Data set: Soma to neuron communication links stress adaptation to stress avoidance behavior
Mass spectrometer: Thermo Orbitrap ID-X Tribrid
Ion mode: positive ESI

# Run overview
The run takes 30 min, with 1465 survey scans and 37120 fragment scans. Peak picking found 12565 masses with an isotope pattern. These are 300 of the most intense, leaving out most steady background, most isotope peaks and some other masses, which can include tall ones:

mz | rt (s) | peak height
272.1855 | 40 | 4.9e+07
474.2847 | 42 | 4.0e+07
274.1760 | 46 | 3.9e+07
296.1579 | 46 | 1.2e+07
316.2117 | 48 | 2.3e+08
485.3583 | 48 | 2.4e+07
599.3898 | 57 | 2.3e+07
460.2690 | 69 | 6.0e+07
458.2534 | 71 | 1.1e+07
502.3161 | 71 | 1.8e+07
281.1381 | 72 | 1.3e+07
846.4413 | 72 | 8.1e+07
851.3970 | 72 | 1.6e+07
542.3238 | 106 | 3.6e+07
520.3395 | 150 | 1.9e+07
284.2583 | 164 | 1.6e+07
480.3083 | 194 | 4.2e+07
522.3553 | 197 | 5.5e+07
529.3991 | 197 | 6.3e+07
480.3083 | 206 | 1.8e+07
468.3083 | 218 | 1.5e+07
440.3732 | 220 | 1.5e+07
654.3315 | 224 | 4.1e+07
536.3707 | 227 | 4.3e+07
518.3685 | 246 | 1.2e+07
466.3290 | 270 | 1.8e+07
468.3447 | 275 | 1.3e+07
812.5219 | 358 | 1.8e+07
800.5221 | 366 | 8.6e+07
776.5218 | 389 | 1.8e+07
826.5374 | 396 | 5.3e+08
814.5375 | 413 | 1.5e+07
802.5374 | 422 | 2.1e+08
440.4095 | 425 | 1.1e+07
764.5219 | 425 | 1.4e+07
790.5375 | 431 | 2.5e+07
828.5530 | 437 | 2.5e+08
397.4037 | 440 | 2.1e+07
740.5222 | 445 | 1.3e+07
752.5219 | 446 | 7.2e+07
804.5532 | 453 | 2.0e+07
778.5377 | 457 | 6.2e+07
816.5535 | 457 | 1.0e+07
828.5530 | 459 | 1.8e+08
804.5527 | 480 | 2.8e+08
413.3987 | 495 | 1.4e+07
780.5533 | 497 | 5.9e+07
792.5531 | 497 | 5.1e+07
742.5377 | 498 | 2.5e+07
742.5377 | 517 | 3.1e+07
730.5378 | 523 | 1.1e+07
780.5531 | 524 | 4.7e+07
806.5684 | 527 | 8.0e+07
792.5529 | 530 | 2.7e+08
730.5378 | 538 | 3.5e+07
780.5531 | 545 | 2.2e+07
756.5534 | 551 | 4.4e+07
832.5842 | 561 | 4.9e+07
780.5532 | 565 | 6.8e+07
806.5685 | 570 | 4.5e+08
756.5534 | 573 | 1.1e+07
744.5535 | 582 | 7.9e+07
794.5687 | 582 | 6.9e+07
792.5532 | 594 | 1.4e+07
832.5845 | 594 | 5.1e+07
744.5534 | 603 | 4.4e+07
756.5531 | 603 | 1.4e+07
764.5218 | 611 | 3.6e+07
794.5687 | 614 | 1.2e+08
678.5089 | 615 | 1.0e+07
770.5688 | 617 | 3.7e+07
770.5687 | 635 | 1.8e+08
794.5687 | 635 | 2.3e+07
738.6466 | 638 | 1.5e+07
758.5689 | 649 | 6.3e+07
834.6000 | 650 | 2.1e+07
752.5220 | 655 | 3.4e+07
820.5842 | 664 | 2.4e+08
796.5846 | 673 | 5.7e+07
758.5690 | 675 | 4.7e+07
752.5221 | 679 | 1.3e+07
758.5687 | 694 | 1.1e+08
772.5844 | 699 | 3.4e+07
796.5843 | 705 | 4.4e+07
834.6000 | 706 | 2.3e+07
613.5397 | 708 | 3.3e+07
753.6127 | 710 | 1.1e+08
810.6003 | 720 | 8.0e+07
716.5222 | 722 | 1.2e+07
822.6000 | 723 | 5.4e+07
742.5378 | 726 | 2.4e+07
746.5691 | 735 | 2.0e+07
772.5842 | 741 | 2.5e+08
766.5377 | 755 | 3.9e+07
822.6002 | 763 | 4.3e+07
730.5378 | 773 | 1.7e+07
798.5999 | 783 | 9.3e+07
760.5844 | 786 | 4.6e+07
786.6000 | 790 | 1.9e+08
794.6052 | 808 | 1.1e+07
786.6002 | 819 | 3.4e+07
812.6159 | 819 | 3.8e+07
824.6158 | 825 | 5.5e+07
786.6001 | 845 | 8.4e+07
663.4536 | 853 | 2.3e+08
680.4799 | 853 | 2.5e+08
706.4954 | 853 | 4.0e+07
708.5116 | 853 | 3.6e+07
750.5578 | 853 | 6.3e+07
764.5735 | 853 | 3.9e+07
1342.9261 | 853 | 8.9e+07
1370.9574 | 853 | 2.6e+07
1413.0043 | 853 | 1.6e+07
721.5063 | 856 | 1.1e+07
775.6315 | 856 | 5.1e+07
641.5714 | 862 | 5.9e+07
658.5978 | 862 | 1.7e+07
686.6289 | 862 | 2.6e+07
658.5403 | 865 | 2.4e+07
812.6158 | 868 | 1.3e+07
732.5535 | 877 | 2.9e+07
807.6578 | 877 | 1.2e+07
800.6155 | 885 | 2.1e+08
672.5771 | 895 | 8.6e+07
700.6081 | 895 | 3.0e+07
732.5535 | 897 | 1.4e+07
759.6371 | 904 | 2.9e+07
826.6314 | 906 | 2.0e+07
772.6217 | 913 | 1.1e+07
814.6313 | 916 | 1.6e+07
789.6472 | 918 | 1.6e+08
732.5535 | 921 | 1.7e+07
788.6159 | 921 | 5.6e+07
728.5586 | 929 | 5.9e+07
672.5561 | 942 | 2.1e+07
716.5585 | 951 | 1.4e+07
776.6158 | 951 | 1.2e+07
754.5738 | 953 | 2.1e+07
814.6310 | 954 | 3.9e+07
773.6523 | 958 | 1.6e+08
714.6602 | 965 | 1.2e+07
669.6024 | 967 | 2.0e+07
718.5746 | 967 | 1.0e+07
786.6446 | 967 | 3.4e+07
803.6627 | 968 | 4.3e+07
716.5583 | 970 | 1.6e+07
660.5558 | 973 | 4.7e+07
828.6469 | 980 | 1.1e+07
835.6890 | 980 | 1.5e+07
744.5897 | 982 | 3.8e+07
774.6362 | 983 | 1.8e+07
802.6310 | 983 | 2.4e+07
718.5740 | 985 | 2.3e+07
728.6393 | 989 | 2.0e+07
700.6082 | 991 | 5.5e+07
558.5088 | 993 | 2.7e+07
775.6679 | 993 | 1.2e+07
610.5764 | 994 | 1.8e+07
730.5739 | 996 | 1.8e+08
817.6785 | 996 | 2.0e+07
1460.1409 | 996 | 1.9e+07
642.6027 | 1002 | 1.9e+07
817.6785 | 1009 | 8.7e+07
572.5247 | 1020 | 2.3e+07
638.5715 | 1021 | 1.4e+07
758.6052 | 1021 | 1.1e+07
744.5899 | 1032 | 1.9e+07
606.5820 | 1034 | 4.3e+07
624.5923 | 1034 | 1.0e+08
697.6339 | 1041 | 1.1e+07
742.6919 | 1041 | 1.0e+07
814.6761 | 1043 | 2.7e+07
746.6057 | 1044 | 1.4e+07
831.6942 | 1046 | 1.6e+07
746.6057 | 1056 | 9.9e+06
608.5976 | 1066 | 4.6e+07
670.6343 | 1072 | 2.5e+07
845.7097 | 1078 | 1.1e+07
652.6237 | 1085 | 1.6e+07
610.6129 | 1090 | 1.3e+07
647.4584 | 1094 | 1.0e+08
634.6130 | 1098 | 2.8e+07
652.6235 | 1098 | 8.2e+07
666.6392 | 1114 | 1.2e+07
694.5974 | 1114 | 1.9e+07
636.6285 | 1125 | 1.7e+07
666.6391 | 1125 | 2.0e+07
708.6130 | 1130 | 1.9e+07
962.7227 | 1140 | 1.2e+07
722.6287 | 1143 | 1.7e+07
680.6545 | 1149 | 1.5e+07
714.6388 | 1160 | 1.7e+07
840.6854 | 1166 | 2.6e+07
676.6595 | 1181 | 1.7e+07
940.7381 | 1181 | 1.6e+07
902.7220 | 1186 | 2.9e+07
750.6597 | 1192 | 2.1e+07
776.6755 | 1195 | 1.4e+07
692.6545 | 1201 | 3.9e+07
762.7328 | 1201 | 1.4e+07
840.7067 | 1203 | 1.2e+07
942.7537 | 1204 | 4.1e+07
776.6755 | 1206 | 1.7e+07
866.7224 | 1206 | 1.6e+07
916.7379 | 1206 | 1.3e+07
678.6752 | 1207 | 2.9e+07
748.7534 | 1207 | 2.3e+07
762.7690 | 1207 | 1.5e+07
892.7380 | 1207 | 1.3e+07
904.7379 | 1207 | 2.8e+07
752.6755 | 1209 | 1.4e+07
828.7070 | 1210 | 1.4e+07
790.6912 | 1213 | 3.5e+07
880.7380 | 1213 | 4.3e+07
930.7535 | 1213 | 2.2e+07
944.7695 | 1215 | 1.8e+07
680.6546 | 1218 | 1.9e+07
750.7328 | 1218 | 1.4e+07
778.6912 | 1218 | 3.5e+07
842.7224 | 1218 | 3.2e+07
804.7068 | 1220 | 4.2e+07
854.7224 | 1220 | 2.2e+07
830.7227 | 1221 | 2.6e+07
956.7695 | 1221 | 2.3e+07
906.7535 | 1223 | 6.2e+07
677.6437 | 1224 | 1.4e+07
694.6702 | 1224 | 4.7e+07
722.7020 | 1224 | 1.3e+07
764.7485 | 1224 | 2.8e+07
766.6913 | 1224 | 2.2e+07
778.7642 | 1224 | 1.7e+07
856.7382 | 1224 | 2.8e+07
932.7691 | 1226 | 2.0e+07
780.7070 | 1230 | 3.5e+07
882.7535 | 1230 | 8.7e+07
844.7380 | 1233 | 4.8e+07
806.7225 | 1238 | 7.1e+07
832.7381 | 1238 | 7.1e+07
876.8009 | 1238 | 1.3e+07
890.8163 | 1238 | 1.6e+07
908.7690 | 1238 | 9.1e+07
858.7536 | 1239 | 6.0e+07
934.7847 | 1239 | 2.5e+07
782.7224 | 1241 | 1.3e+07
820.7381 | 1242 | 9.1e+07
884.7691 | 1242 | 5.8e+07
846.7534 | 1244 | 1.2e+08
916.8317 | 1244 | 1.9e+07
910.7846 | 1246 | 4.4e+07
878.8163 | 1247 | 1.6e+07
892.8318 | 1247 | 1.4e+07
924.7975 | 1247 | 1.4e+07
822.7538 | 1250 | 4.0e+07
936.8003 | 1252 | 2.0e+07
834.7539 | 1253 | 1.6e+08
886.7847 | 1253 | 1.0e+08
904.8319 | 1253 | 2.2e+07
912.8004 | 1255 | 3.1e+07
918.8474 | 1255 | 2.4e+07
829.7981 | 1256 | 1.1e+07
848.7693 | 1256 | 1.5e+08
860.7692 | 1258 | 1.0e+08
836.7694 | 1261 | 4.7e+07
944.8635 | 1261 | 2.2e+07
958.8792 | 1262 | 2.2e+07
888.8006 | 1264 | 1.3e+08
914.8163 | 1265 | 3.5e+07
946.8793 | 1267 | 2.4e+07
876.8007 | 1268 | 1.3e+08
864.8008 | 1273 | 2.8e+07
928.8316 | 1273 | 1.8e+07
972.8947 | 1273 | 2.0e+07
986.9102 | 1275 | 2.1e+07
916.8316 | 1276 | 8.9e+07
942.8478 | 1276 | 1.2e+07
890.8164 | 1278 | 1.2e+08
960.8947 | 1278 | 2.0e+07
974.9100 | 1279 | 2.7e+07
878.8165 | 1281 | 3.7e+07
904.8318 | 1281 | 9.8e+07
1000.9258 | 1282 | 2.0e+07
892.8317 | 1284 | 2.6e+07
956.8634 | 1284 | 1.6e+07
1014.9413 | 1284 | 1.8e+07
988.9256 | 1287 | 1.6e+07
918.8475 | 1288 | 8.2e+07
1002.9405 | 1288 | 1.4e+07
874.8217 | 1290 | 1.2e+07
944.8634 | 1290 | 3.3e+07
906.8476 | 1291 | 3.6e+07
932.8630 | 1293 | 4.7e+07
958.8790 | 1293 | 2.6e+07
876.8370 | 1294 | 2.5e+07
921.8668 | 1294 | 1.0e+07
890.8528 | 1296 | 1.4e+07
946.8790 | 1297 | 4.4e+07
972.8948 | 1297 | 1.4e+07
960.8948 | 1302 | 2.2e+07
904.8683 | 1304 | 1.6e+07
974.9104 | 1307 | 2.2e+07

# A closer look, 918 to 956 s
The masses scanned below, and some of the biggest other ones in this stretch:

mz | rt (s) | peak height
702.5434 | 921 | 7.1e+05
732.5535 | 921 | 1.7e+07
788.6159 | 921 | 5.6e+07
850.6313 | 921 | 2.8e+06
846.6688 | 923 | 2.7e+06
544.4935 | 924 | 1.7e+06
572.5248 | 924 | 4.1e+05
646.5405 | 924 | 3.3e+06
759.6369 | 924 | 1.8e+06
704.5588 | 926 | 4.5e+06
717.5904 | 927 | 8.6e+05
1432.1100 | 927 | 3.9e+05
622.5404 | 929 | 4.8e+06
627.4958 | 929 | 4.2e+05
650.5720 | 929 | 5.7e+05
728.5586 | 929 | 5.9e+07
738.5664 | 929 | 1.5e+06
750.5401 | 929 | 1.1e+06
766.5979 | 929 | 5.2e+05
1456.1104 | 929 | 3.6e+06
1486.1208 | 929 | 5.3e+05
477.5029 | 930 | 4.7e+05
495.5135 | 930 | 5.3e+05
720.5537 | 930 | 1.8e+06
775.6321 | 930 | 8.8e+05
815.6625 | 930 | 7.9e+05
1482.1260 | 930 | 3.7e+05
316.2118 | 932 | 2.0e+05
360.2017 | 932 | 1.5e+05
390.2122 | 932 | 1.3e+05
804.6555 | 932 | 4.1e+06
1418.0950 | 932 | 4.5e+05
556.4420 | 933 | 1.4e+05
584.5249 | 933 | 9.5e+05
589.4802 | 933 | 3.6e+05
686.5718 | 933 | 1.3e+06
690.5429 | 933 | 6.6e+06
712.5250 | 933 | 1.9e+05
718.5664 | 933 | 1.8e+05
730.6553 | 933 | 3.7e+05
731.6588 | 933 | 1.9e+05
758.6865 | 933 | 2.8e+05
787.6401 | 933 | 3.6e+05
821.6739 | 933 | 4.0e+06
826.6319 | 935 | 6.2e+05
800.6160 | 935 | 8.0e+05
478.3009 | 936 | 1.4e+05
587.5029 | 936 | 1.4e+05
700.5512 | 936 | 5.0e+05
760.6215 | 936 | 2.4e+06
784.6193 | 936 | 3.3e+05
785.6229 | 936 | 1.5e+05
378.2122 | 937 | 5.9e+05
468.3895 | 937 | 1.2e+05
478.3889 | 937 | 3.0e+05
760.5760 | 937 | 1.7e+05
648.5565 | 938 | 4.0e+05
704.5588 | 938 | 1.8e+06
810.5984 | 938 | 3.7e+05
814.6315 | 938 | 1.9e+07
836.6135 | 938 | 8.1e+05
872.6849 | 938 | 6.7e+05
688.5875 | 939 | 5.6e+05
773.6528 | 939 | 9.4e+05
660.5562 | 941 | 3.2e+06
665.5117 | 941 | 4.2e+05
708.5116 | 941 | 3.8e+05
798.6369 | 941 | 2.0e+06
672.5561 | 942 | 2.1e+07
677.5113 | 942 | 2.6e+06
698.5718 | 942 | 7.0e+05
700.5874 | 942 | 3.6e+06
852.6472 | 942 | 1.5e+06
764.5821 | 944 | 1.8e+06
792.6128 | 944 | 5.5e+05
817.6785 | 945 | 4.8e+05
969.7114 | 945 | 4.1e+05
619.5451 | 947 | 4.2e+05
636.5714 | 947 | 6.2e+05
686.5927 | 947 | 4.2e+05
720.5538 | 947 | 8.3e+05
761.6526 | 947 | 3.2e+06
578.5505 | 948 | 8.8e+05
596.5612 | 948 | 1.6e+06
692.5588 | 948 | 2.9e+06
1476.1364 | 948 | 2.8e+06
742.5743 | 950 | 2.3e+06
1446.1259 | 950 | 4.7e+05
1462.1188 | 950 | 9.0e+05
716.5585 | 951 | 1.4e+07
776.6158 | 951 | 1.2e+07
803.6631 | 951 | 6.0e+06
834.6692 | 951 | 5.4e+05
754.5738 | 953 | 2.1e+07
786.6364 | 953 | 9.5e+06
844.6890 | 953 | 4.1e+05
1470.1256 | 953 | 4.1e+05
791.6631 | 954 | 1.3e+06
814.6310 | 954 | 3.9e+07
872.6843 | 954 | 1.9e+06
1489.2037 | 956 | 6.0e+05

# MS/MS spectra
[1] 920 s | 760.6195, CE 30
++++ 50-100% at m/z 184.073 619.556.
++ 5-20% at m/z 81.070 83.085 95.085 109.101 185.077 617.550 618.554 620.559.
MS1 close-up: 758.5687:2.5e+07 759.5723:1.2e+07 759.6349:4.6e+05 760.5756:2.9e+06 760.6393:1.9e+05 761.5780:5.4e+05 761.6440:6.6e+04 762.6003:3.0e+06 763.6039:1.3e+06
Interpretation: C43H87NO7P+; most likely C43H86NO7P as [M+H]+. No structure assigned. Estimated probability 0.82. The spectrum may be mixed.
Peak formulas, by exact mass:
81.070: C6H9+
83.085: C6H11+
95.085: C7H11+
109.101: C8H13+
184.073: C5H15NO4P+
617.550: C40H73O4+

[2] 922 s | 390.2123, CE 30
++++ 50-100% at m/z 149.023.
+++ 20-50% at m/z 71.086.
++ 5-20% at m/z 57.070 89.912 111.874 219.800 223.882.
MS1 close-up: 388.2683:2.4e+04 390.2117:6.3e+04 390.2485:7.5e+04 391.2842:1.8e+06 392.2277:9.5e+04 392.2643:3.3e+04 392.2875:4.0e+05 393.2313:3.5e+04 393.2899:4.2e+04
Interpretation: Fragments with one fitting formula: 149.023 C8H5O3+, 71.086 C5H11+, 57.070 C4H9+. Often a marker: 149.023 (phthalate); isomers are possible. The spectrum may be mixed.

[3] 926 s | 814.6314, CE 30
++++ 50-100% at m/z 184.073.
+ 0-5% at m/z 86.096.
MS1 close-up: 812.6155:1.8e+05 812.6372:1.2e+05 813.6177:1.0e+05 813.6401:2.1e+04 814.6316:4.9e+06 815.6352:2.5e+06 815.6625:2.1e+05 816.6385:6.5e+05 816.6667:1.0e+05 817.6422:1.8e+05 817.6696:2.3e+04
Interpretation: C46H89NO8P+; most likely C46H88NO8P as [M+H]+. No structure assigned. Estimated probability 1.00. Likely class: Glycerophospholipids.
Peak formulas, by exact mass:
184.073: C5H15NO4P+

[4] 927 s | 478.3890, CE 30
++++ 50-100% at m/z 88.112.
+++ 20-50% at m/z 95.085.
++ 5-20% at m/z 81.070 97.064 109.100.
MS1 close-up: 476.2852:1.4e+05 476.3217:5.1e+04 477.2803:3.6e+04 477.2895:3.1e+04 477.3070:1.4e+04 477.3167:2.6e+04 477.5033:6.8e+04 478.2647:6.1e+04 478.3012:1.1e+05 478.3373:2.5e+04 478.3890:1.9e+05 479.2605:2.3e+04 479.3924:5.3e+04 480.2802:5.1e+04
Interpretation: Ion formula C29H52NO4+; adduct and structure open. Estimated probability 0.97. Likely class: Steroids and steroid derivatives.
Peak formulas, by exact mass:
81.070: C6H9+
88.112: C5H14N+
95.085: C7H11+
97.064: C6H9O+
109.100: C8H13+

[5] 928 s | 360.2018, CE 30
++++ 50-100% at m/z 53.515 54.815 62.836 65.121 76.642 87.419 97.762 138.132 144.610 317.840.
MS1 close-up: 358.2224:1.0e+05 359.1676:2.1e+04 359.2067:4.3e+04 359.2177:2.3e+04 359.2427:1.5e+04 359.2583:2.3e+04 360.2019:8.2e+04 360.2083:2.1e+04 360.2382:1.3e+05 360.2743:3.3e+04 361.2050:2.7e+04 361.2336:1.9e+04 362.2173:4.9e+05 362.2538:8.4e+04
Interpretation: Best ion formula, uncertain: C17H30NO7+. This ion alone may not settle the call. Some main peaks are unassigned, so the spectrum may be mixed. The spectrum may be mixed.

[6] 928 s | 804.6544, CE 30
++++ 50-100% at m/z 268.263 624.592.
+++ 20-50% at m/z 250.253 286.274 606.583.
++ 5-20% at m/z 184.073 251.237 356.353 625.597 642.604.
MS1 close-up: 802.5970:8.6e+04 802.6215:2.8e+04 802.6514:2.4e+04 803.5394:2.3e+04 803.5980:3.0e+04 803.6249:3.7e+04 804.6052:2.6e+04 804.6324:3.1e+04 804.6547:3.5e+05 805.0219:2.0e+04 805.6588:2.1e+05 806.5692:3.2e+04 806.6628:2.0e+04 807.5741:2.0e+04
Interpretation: [M+H]+ of HexCer 39:0;O4, C45H89NO10. Estimated probability 0.99.
Peak formulas, by exact mass:
250.253: C17H32N+
251.237: C17H31O+
268.263: C17H34NO+
286.274: C17H36NO2+
624.592: C39H78NO4+

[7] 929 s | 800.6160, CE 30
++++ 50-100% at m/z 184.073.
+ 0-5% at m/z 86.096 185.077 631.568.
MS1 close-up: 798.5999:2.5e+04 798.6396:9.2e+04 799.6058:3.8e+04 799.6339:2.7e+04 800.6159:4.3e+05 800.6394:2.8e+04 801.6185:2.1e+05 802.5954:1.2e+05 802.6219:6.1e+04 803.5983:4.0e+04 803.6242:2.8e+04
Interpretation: Ion formula C45H87NO8P+; adduct and structure open. Estimated probability 1.00. Likely class: Glycerophospholipids.
Peak formulas, by exact mass:
184.073: C5H15NO4P+

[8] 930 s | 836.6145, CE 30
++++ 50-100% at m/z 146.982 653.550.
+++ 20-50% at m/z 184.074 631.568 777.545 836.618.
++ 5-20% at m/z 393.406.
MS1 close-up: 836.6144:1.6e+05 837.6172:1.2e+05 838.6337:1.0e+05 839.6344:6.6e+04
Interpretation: Likely the lipid PC 38:2 (C46H88NO8P, [M+Na]+). This ion alone may not settle the call. Estimated probability 0.74.
Peak formulas, by exact mass:
146.982: C2H5NaO4P+
631.568: C44H73NO+•
653.550: C43H73O4+
836.618: C46H88NNaO8P+ (precursor)

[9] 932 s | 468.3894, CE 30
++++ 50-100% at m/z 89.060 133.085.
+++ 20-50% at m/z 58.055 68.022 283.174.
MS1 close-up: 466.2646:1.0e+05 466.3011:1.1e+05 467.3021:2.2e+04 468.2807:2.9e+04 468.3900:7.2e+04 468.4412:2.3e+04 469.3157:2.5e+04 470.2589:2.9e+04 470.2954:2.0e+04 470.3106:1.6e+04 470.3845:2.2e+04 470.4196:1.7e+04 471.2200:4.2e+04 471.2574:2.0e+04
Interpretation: C24H54NO7+; most likely C24H50O7 as [M+NH4]+. No structure assigned. Estimated probability 0.71.
Peak formulas, by exact mass:
283.174: C12H27O7+
Candidates for C24H50O7 [M+NH4]+, with the chance of each:
Hexaethylene glycol monododecyl ether, CCCCCCCCCCCCOCCOCCOCCOCCOCCOCCO (37%)
none of these (63%)

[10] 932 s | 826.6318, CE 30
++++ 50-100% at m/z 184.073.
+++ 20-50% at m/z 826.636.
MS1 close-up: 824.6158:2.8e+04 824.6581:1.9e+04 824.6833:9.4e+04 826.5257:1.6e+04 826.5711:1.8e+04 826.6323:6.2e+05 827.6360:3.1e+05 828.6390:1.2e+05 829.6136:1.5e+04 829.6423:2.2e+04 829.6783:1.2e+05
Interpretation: Best ion formula, uncertain: C45H90NNaO8P+. This ion alone may not settle the call. Estimated probability 0.78.

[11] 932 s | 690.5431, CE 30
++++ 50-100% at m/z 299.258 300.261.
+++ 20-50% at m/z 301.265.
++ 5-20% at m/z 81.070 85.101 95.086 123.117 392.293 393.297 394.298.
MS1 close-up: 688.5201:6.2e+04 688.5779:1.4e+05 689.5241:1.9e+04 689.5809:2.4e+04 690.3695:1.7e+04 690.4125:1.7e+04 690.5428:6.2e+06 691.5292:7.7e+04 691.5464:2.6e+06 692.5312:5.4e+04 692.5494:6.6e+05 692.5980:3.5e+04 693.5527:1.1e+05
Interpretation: Ion formula C38H77NO7P+; adduct and structure open. Estimated probability 0.99. Likely class: Glycerophospholipids.
Peak formulas, by exact mass:
81.070: C6H9+
85.101: C6H13+
95.086: C7H11+
123.117: C9H15+
299.258: C18H35O3+

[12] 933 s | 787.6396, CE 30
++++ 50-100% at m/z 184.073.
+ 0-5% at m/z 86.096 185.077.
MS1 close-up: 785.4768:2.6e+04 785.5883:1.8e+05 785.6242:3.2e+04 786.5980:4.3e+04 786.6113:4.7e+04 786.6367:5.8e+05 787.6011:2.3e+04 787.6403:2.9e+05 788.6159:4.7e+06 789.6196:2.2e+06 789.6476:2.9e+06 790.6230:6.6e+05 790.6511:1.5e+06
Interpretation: Best ion formula, uncertain: C45H89NO7P+.

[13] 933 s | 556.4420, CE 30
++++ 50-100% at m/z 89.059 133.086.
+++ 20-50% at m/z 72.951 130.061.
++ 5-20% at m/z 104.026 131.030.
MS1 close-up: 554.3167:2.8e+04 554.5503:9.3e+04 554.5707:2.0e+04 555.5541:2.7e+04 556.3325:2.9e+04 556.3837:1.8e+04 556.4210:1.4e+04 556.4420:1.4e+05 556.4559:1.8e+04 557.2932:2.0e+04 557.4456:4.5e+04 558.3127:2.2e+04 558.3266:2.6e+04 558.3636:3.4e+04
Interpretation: C28H62NO9+; most likely C28H58O9 as [M+NH4]+. No structure assigned. Estimated probability 0.75. Likely class: Organooxygen compounds.
Peak formulas, by exact mass:
89.059: C4H9O2+
104.026: C7H4O+•
133.086: C6H13O3+
Candidates for C28H58O9 [M+NH4]+, with the chance of each:
Octaethylene glycol monododecyl ether, CCCCCCCCCCCCOCCOCCOCCOCCOCCOCCOCCOCCO (49%)
CCCCCCOCCOCCOCCOCCOCCOCCOCCOCCOCCCCCC (5%)
CCCCCCCOCCOCCOCCOCCOCCOCCOCCOCCOCCCCC (4%)
none of these (42%)

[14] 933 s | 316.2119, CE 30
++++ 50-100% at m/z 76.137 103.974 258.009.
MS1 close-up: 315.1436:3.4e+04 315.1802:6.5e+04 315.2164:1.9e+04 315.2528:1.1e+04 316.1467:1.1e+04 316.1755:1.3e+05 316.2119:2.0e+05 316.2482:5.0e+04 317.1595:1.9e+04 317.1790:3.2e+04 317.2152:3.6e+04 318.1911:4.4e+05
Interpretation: Best ion formula, uncertain: C16H30NO5+. This scan alone may not settle the call. Some main peaks are unassigned, so the spectrum may be mixed. The spectrum may be mixed.

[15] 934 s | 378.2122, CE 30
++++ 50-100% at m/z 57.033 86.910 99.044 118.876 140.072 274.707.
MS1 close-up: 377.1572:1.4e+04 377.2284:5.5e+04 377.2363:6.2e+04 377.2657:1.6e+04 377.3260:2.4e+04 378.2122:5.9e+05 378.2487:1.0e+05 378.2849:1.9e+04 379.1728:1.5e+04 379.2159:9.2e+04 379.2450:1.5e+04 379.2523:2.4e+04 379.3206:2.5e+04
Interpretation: Ion formula C17H32NO8+; adduct and structure open. This scan alone may not settle the call.

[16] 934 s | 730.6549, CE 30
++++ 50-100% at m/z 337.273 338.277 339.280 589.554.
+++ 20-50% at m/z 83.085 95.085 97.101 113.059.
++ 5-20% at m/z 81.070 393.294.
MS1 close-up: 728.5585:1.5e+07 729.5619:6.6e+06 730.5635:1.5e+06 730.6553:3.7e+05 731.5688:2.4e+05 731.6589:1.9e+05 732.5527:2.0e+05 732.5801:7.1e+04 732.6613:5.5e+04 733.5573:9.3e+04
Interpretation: Fragments with one fitting formula: 113.059 C6H9O2+, 97.101 C7H13+, 95.085 C7H11+, 83.085 C6H11+, 81.070 C6H9+. The spectrum may be mixed.

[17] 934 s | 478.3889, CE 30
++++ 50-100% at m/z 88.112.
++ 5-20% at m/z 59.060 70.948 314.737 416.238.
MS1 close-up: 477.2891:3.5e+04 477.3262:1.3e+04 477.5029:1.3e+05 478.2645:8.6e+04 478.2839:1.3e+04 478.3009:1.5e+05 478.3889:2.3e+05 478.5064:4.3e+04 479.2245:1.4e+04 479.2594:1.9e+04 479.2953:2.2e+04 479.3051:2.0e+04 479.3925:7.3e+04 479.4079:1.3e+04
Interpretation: Best ion formula, uncertain: C29H52NO4+. Estimated probability 0.89. Likely class: Steroids and steroid derivatives. The spectrum may be mixed.
Peak formulas, by exact mass:
88.112: C5H14N+

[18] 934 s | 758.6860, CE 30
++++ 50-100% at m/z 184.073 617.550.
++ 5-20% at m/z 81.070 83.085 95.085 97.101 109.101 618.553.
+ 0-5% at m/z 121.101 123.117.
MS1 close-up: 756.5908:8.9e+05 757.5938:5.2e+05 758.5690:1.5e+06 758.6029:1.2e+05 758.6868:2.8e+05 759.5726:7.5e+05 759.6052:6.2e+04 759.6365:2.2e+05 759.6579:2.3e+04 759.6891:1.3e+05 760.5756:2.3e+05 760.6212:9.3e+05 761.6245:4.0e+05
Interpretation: Fragments with one fitting formula: 109.101 C8H13+, 97.101 C7H13+, 95.085 C7H11+, 83.085 C6H11+, 81.070 C6H9+. The spectrum may be mixed.

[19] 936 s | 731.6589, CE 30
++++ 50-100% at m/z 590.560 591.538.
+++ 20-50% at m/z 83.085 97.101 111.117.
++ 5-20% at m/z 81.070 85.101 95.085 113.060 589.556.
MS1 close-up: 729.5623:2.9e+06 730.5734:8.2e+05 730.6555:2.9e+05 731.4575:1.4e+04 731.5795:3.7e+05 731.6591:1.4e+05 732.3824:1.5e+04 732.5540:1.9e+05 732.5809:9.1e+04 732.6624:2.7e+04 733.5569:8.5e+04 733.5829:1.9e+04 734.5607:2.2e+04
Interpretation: Fragments with one fitting formula: 113.060 C6H9O2+, 111.117 C8H15+, 97.101 C7H13+, 95.085 C7H11+, 85.101 C6H13+, 83.085 C6H11+, 81.070 C6H9+. The spectrum may be mixed.

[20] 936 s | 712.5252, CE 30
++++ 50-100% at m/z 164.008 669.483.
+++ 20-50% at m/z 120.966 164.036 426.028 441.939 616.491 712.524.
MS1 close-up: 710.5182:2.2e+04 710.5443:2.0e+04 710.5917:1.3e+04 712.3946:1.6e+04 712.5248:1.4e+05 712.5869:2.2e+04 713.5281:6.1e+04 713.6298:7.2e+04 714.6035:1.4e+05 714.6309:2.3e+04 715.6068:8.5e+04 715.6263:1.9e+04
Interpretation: C38H76NNaO7P+; most likely C38H76NO7P as [M+Na]+. No structure assigned. Estimated probability 0.76. Likely class: Glycerophospholipids.
Peak formulas, by exact mass:
164.008: C2H8NNaO4P+
669.483: C36H71NaO7P+ (C2H5N lost)
712.524: C38H76NNaO7P+ (precursor)

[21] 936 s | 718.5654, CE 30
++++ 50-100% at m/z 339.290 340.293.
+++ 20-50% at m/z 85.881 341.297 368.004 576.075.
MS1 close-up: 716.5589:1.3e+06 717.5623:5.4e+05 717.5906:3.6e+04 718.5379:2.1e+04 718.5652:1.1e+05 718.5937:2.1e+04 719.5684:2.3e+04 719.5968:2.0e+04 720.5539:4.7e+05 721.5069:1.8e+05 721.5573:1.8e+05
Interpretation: Best ion formula, uncertain: C40H79NO7P+. What was isolated is the M+2 isotope of that ion.

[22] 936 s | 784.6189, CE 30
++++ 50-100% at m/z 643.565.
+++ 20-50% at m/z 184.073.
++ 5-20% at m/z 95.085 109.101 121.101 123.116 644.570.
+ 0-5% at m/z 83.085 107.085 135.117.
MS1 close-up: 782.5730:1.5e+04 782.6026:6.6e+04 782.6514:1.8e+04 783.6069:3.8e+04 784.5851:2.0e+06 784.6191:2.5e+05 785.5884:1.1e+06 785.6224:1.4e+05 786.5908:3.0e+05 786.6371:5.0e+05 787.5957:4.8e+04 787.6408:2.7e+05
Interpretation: Fragments with one fitting formula: 123.116 C9H15+, 121.101 C9H13+, 109.101 C8H13+, 95.085 C7H11+. The spectrum may be mixed.

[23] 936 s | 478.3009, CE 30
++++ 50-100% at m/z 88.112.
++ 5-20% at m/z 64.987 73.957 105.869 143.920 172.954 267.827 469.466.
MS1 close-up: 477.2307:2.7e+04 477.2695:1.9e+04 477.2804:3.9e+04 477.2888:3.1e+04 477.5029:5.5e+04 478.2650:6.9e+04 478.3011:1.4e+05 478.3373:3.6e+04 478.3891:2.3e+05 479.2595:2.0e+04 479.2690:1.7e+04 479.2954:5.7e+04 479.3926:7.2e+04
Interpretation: Fragments with one fitting formula: 88.112 C5H14N+. Ranked ion formulas (unconfirmed): C23H44NO9+, score 0.09. The spectrum may be mixed.

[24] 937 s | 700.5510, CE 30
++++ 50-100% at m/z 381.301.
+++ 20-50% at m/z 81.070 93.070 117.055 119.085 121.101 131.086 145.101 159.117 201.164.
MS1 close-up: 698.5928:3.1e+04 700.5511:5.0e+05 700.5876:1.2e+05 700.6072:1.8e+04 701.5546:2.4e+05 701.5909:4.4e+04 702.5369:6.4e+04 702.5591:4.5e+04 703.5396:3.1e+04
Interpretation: Best ion formula, uncertain: C43H74NO6+. Estimated probability 0.81. Likely class: Glycerolipids.
Peak formulas, by exact mass:
81.070: C6H9+
93.070: C7H9+
117.055: C5H9O3+
119.085: C9H11+
121.101: C9H13+
131.086: C10H11+
145.101: C11H13+
159.117: C12H15+
201.164: C15H21+
381.301: C26H39NO+•

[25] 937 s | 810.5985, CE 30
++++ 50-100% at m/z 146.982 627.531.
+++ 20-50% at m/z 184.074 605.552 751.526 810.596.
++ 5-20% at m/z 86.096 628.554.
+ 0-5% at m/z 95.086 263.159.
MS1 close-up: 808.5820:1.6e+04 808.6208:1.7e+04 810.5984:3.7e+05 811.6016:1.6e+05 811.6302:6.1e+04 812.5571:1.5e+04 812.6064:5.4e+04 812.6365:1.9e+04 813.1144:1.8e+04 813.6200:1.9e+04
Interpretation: Ion formula C44H86NNaO8P+; adduct and structure open. This scan alone may not settle the call. Estimated probability 0.92.
Peak formulas, by exact mass:
86.096: C5H12N+
95.086: C7H11+
146.982: C2H5NaO4P+
605.552: C42H71NO+•
627.531: C39H72NaO4+
810.596: C44H86NNaO8P+ (precursor)

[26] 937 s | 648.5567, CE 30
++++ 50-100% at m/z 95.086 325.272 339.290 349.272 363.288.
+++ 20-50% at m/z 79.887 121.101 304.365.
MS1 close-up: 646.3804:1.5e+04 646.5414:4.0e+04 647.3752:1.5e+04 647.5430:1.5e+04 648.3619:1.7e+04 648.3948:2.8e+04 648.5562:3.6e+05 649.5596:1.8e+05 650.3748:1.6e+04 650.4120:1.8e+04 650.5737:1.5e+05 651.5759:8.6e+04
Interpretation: Best ion formula, uncertain: C40H74NO5+.

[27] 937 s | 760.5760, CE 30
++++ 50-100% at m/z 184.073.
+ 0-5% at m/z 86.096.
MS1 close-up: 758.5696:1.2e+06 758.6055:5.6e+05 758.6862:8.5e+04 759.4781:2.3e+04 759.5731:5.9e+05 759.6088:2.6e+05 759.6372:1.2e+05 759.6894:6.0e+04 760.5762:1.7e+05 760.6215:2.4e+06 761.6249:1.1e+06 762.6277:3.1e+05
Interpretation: Best ion formula, uncertain: C42H81NO8P+. What was isolated is the M+2 isotope of that ion. Estimated probability 0.79. The spectrum may be mixed.

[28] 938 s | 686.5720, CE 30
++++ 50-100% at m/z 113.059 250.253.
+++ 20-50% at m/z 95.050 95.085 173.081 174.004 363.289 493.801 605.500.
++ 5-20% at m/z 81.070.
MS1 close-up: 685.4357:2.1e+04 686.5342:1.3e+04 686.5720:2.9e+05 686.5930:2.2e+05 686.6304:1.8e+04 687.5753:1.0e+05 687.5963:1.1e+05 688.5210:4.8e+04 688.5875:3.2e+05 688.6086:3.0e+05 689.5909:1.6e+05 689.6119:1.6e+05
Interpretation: Best ion formula, uncertain: C43H76NO5+. This scan alone may not settle the call. Estimated probability 0.74.
Peak formulas, by exact mass:
81.070: C6H9+
95.050: C6H7O+
95.085: C7H11+
113.059: C6H9O2+
173.081: C8H13O4+
250.253: C17H32N+
363.289: C23H39O3+
605.500: C37H67NO5+•

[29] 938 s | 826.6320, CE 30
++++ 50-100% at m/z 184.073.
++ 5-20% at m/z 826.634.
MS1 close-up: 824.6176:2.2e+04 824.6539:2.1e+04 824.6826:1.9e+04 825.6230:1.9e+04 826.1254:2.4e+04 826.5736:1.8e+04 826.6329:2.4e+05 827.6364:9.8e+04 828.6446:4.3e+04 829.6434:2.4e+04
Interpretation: Best ion formula, uncertain: C47H89NO8P+. Estimated probability 0.83. Likely class: Glycerophospholipids.
Peak formulas, by exact mass:
184.073: C5H15NO4P+
826.634: C47H89NO8P+ (precursor)

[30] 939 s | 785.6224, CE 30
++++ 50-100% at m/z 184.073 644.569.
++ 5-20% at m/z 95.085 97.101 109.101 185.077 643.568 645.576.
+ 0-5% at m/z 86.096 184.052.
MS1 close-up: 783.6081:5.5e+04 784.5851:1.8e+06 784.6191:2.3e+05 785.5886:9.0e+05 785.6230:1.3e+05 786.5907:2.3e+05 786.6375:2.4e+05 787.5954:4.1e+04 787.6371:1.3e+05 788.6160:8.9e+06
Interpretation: Fragments with one fitting formula: 109.101 C8H13+, 97.101 C7H13+, 95.085 C7H11+. The spectrum may be mixed.

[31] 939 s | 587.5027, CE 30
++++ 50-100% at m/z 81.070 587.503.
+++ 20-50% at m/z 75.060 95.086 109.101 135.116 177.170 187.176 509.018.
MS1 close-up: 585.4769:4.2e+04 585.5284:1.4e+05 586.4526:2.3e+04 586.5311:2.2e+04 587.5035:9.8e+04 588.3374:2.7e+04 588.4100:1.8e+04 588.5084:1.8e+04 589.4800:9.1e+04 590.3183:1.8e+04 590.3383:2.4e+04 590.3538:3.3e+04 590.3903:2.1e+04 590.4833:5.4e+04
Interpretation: Best ion formula, uncertain: C38H67O4+.
Peak formulas, by exact mass:
81.070: C6H9+
95.086: C7H11+
109.101: C8H13+
135.116: C10H15+
587.503: C38H67O4+ (precursor)

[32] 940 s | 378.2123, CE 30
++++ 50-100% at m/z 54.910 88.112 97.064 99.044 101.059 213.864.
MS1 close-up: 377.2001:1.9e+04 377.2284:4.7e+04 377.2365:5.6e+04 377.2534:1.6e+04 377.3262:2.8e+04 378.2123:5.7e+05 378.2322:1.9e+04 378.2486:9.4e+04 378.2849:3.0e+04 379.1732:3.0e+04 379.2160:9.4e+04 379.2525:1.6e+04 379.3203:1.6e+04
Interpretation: Ion formula C17H32NO8+; adduct and structure open. This scan alone may not settle the call. Estimated probability 0.94.
Peak formulas, by exact mass:
97.064: C6H9O+
99.044: C5H7O2+
101.059: C5H9O2+

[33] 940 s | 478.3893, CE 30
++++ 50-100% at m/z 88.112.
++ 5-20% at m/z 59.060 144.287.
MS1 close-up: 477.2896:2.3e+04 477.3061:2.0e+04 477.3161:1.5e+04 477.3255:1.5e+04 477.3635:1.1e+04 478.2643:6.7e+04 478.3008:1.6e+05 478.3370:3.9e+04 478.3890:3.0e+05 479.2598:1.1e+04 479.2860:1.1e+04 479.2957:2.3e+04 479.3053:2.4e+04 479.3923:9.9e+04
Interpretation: Best ion formula, uncertain: C29H52NO4+. Estimated probability 0.76.
Peak formulas, by exact mass:
88.112: C5H14N+

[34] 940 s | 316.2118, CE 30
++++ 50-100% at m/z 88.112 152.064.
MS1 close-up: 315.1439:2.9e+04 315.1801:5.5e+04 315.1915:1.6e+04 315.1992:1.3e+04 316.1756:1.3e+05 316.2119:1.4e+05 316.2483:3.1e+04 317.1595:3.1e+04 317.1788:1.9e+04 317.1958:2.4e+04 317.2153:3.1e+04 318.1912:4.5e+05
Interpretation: Best ion formula, uncertain: C16H30NO5+. This scan alone may not settle the call. Estimated probability 0.86. The spectrum may be mixed.
Peak formulas, by exact mass:
88.112: C5H14N+

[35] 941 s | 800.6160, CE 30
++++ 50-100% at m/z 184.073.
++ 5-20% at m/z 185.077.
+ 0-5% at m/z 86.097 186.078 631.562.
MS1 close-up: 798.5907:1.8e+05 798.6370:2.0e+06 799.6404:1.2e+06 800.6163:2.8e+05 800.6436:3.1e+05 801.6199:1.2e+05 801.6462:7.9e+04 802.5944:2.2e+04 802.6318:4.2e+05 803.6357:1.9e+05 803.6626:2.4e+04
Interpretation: C45H87NO8P+; most likely C45H86NO8P as [M+H]+. No structure assigned. Estimated probability 0.97. Likely class: Glycerophospholipids.
Peak formulas, by exact mass:
184.073: C5H15NO4P+

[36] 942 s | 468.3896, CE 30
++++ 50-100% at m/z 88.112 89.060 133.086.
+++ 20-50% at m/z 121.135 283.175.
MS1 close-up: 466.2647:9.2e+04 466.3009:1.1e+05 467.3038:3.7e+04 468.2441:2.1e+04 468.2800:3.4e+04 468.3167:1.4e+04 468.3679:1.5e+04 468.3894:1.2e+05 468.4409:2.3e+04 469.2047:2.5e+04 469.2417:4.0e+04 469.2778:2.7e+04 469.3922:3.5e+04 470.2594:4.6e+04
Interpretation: Best ion formula, uncertain: C24H54NO7+. Estimated probability 0.72.
Peak formulas, by exact mass:
283.175: C12H27O7+

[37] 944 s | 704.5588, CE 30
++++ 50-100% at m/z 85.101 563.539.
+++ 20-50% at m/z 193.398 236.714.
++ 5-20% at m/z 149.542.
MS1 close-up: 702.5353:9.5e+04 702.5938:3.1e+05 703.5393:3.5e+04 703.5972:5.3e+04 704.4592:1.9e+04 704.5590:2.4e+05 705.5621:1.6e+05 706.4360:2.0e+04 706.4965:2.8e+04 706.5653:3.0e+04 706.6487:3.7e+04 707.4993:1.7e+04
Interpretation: Best ion formula, uncertain: C39H79NO7P+. Estimated probability 0.86. Likely class: Glycerophospholipids. This scan alone may not settle the call.
Peak formulas, by exact mass:
85.101: C6H13+
563.539: C37H71O3+

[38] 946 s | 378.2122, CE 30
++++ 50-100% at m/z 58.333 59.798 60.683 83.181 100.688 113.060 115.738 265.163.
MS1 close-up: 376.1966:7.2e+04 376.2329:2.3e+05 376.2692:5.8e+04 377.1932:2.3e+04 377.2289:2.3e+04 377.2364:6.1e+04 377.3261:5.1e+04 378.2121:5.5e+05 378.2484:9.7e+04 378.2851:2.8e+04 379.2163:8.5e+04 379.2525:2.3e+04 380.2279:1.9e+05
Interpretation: Ion formula C17H32NO8+; adduct and structure open. This scan alone may not settle the call. Some main peaks are unassigned, so the spectrum may be mixed.

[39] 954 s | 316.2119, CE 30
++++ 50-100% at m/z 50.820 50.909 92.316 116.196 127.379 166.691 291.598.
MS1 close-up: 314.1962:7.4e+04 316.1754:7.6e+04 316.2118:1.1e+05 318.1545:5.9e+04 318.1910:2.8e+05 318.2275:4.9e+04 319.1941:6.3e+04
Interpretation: Best ion formula, uncertain: C16H30NO5+. This scan alone may not settle the call. Some main peaks are unassigned, so the spectrum may be mixed.

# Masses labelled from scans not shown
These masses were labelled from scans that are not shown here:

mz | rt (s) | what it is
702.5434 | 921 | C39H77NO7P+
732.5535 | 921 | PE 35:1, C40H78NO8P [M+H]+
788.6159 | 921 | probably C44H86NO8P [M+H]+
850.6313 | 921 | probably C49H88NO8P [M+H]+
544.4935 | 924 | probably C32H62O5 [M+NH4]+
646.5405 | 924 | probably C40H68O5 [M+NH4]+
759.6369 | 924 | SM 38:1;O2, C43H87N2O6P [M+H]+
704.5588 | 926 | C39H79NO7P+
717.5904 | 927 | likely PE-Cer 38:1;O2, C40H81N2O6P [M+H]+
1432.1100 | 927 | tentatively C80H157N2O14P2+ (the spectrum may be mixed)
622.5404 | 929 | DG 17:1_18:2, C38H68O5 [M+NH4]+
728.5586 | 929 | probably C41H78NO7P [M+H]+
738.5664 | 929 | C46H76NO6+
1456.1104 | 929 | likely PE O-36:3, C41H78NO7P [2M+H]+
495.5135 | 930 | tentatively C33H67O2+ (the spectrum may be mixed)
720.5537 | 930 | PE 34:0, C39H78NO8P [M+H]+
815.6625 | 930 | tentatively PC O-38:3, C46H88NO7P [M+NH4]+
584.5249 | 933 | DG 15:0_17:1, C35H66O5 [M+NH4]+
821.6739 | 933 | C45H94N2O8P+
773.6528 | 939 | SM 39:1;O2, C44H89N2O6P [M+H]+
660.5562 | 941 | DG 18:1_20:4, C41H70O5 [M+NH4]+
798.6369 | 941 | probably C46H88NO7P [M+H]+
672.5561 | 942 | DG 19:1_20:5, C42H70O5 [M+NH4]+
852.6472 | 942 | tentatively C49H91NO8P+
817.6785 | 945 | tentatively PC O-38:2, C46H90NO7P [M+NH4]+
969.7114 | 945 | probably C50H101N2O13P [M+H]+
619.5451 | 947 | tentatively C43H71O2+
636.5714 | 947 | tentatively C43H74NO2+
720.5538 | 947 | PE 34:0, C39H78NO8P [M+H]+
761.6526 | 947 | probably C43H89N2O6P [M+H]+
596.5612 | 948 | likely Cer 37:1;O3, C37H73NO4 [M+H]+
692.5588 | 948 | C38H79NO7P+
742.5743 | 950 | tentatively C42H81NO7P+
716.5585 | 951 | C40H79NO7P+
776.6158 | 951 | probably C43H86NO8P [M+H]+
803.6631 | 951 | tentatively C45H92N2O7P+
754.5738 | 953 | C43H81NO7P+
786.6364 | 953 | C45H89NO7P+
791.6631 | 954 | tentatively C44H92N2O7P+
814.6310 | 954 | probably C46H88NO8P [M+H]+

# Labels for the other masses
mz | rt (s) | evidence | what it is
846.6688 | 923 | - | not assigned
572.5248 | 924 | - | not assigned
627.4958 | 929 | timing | probably [M+Na]+ of the molecule that gives 622.5404 (DG 17:1_18:2)
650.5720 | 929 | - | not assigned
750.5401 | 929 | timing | probably [M+Na]+ of the molecule that gives 728.5586 (C41H78NO7P)
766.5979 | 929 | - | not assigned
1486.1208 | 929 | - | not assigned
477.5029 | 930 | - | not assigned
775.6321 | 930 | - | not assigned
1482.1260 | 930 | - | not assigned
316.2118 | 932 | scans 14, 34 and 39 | tentatively C16H30NO5+ (the spectrum may be mixed)
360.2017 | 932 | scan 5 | tentatively C17H30NO7+ (the spectrum may be mixed)
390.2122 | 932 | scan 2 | not assigned
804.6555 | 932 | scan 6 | HexCer 39:0;O4, C45H89NO10 [M+H]+
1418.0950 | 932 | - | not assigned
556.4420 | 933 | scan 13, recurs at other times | probably C28H58O9 [M+NH4]+ (perhaps background, or a peak's tail)
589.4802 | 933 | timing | probably [M+Na]+ of the molecule that gives 584.5249 (DG 15:0_17:1)
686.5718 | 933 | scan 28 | tentatively C43H76NO5+
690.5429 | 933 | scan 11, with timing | probably [M+H]+ of the molecule that gives 712.5250 (C38H76NO7P)
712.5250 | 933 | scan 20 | probably C38H76NO7P [M+Na]+
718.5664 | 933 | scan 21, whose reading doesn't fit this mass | not assigned
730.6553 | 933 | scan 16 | not assigned
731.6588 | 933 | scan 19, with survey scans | probably an isotope peak of 730.6553
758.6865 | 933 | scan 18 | not assigned
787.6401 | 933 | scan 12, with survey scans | probably an isotope peak of 786.6367
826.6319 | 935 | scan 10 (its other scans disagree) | tentatively C45H90NNaO8P+
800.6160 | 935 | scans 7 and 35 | probably C45H86NO8P [M+H]+
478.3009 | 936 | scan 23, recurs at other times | not assigned (perhaps background, or a peak's tail)
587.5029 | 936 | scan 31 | tentatively C38H67O4+
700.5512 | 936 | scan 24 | tentatively C43H74NO6+
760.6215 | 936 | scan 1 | probably C43H86NO7P [M+H]+ (the spectrum may be mixed)
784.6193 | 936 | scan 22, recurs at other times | not assigned (perhaps background, or a peak's tail)
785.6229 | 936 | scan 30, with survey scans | probably an isotope peak of 784.6193
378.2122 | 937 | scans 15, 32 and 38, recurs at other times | probably C17H32NO8+ (perhaps background, or a peak's tail)
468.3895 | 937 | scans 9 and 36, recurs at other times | probably C24H50O7 [M+NH4]+ (perhaps background, or a peak's tail)
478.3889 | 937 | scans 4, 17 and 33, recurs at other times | C29H52NO4+ (perhaps background, or a peak's tail)
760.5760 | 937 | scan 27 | perhaps an isotope peak of C42H81NO8P+
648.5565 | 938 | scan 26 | tentatively C40H74NO5+
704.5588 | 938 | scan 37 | tentatively C39H79NO7P+
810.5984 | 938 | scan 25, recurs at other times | probably C44H86NNaO8P+ (perhaps background, or a peak's tail)
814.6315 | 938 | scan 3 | probably C46H88NO8P [M+H]+
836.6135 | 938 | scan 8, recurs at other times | likely PC 38:2, C46H88NO8P [M+Na]+ (perhaps background, or a peak's tail)
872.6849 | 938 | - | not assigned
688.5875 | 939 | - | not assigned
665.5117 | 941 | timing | probably [M+Na]+ of the molecule that gives 660.5562 (DG 18:1_20:4)
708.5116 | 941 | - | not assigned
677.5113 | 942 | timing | probably [M+Na]+ of the molecule that gives 672.5561 (DG 19:1_20:5)
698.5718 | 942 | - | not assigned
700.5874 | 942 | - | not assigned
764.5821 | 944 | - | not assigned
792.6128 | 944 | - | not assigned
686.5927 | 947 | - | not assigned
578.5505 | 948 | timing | probably [M+H-H2O]+ of the molecule that gives 596.5612 (likely Cer 37:1;O3)
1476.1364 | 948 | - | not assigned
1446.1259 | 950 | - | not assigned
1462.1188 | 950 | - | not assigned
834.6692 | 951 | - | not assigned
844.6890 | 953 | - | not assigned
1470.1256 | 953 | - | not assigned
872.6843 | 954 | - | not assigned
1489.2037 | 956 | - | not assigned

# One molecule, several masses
- At 929 s, 2 masses probably come from one molecule, DG 17:1_18:2 (C38H68O5): 622.5404 [M+NH4]+ and 627.4958 [M+Na]+.
- At 929 s, 2 masses probably come from one molecule, C41H78NO7P: 728.5586 [M+H]+ and 750.5401 [M+Na]+.
- At 933 s, 2 masses probably come from one molecule, DG 15:0_17:1 (C35H66O5): 584.5249 [M+NH4]+ and 589.4802 [M+Na]+.
- At 933 s, 2 masses probably come from one molecule, C38H76NO7P: 712.5250 [M+Na]+ and 690.5429 [M+H]+.
- At 941 s, 2 masses probably come from one molecule, DG 18:1_20:4 (C41H70O5): 660.5562 [M+NH4]+ and 665.5117 [M+Na]+.
- At 942 s, 2 masses probably come from one molecule, DG 19:1_20:5 (C42H70O5): 672.5561 [M+NH4]+ and 677.5113 [M+Na]+.
- At 948 s, 2 masses probably come from one molecule, likely Cer 37:1;O3 (C37H73NO4): 596.5612 [M+H]+ and 578.5505 [M+H-H2O]+.